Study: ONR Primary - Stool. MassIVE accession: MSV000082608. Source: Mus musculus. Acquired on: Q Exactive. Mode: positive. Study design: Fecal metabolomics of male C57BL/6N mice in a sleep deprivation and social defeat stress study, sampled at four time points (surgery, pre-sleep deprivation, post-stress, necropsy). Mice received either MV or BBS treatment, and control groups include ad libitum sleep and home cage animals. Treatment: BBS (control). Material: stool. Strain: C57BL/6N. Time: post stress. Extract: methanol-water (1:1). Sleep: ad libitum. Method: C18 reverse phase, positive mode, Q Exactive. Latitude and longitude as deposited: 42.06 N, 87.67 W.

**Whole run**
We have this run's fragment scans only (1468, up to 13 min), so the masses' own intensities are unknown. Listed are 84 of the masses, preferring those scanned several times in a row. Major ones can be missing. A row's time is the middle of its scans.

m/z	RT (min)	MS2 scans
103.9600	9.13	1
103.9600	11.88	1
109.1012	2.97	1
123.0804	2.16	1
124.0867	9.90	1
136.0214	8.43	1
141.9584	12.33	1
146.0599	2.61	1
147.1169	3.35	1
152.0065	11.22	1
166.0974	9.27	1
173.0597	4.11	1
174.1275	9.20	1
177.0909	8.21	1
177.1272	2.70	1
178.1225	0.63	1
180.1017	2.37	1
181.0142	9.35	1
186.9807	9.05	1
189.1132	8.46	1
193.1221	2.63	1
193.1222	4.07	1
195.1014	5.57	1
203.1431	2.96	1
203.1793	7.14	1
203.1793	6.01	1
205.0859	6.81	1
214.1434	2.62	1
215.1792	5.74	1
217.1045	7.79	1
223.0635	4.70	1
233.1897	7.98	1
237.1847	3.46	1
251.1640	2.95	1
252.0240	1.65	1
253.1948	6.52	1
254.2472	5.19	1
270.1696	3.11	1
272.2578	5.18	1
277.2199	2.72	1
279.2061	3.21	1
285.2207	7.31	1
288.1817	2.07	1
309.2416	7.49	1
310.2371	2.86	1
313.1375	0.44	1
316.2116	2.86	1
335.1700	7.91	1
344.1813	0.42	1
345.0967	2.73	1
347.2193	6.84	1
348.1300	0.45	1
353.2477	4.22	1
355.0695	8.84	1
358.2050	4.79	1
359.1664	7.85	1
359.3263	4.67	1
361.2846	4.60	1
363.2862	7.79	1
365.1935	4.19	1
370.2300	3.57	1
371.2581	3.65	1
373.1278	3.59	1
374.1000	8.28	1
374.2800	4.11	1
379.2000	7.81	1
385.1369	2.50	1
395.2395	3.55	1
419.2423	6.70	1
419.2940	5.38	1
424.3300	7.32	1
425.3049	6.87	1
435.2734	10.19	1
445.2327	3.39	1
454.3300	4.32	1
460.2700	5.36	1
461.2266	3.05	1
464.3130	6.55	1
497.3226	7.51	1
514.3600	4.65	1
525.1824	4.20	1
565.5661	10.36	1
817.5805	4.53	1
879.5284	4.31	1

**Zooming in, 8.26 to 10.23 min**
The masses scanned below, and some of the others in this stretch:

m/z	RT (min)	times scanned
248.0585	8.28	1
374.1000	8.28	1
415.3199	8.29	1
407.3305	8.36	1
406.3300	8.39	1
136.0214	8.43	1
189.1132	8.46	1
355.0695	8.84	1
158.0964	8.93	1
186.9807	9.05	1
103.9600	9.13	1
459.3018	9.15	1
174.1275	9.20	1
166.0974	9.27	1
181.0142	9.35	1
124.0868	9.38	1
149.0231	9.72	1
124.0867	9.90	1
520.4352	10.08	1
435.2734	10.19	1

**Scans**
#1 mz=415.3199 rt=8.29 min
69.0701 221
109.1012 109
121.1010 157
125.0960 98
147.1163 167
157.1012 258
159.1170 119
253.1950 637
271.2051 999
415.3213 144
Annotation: diosgenin, C27H42O3, [M+H]+, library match (level 2). SMILES CC1CCC2(OC1)OC1CC3C4CC=C5CC(O)CCC5(C)C4CCC3(C)C1C2C.
Assigned peaks:
- m/z 69.0701 C5H9+
- m/z 109.1012 C8H13+
- m/z 121.1010 C9H13+
- m/z 147.1163 C11H15+
- m/z 157.1012 C12H13+
- m/z 159.1170 C12H15+
- m/z 253.1950 C19H25+
- m/z 271.2051 C19H27O+
- m/z 415.3213 C27H43O3+ (precursor)

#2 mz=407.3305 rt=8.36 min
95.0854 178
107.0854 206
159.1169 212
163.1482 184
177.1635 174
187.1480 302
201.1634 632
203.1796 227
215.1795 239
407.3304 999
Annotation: The ion is C29H43O+.
Assigned peaks:
- m/z 95.0854 C7H11+
- m/z 107.0854 C8H11+
- m/z 159.1169 C12H15+
- m/z 163.1482 C12H19+
- m/z 177.1635 C13H21+
- m/z 187.1480 C14H19+
- m/z 201.1634 C15H21+
- m/z 203.1796 C15H23+
- m/z 215.1795 C16H23+
- m/z 407.3304 C29H43O+ (precursor)

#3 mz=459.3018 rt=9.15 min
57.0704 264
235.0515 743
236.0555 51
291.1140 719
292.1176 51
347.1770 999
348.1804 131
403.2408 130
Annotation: C28H44O3P+; most likely C28H43O3P as [M+H]+. No structure assigned.
Assigned peaks:
- m/z 57.0704 C4H9+
- m/z 235.0515 C12H12O3P+
- m/z 291.1140 C16H20O3P+
- m/z 347.1770 C20H28O3P+
- m/z 403.2408 C24H36O3P+ (C4H8 lost)
Chance of each structure for C28H43O3P [M+H]+:
- bis(2,4-ditert-butylphenyl) hydrogen phosphite, CC(C)(C)c1ccc(OP(O)Oc2ccc(C(C)(C)C)cc2C(C)(C)C)c(C(C)(C)C)c1 (0.49)
- bis(3,5-ditert-butylphenyl) hydrogen phosphite, CC(C)(C)c1cc(OP(O)Oc2cc(C(C)(C)C)cc(C(C)(C)C)c2)cc(C(C)(C)C)c1 (0.03)
- bis(3,4-ditert-butylphenyl) hydrogen phosphite, CC(C)(C)c1ccc(OP(O)Oc2ccc(C(C)(C)C)c(C(C)(C)C)c2)cc1C(C)(C)C (0.03)
- something else (0.45)

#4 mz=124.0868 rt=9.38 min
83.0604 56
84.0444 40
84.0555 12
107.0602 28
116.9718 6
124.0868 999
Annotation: The ion is C6H10N3+.
Assigned peaks:
- m/z 83.0604 C4H7N2+ (C2H3N lost)
- m/z 84.0555 C3H6N3+ (C3H4 lost)
- m/z 107.0602 C6H7N2+ (NH3 lost)
- m/z 124.0868 C6H10N3+ (precursor)

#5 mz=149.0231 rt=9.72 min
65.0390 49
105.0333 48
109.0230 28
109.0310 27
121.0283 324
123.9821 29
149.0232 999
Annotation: The ion is C8H5O3+.
Assigned peaks:
- m/z 65.0390 C5H5+ (C3O3 lost)
- m/z 105.0333 C7H5O+ (CO2 lost)
- m/z 121.0283 C7H5O2+ (CO lost)
- m/z 149.0232 C8H5O3+ (precursor)

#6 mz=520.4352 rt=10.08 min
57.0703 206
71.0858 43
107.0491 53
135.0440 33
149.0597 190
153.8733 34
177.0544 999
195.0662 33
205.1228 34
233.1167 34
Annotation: C32H58NO4+; most likely C32H54O4 as [M+NH4]+. No structure assigned.
Assigned peaks:
- m/z 57.0703 C4H9+
- m/z 71.0858 C5H11+
- m/z 107.0491 C7H7O+
- m/z 149.0597 C9H9O2+
- m/z 177.0544 C10H9O3+

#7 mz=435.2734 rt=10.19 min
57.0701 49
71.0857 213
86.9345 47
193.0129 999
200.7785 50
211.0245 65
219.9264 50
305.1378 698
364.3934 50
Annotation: C25H39O6+; most likely C25H38O6 as [M+H]+. No structure assigned. Class: Benzene and substituted derivatives.
Assigned peaks:
- m/z 57.0701 C4H9+
- m/z 71.0857 C5H11+
- m/z 193.0129 C9H5O5+
- m/z 211.0245 C9H7O6+
- m/z 305.1378 C17H21O5+
Chance of each structure for C25H38O6 [M+H]+:
- 2,5-bis(2-ethylhexoxycarbonyl)benzoic acid, CCCCC(CC)COC(=O)c1ccc(C(=O)OCC(CC)CCCC)c(C(=O)O)c1 (0.10)
- 2,4-Di-(2-ethylhexyl) trimellitate, CCCCC(CC)COC(=O)c1ccc(C(=O)O)c(C(=O)OCC(CC)CCCC)c1 (0.06)
- 3,4-bis(2-ethylhexoxycarbonyl)benzoic acid, CCCCC(CC)COC(=O)c1ccc(C(=O)O)cc1C(=O)OCC(CC)CCCC (0.06)
- 2,5-bis(octoxycarbonyl)benzoic acid, CCCCCCCCOC(=O)c1ccc(C(=O)OCCCCCCCC)c(C(=O)O)c1 (0.04)
- something else (0.74)

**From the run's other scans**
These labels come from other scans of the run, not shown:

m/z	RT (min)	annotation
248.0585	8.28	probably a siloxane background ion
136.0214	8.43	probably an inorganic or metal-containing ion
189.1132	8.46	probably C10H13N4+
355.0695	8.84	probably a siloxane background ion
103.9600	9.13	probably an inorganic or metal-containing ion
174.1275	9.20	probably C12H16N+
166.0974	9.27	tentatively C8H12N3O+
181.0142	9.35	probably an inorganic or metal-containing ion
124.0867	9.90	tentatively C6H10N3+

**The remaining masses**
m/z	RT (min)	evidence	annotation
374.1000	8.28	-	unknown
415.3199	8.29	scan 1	putatively diosgenin, C27H42O3 [M+H]+
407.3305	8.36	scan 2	C29H43O+
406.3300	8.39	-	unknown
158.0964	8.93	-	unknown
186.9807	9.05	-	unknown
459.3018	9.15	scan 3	probably C28H43O3P [M+H]+
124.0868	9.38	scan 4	C6H10N3+
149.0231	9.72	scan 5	C8H5O3+
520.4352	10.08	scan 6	probably C32H54O4 [M+NH4]+
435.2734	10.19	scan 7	probably C25H38O6 [M+H]+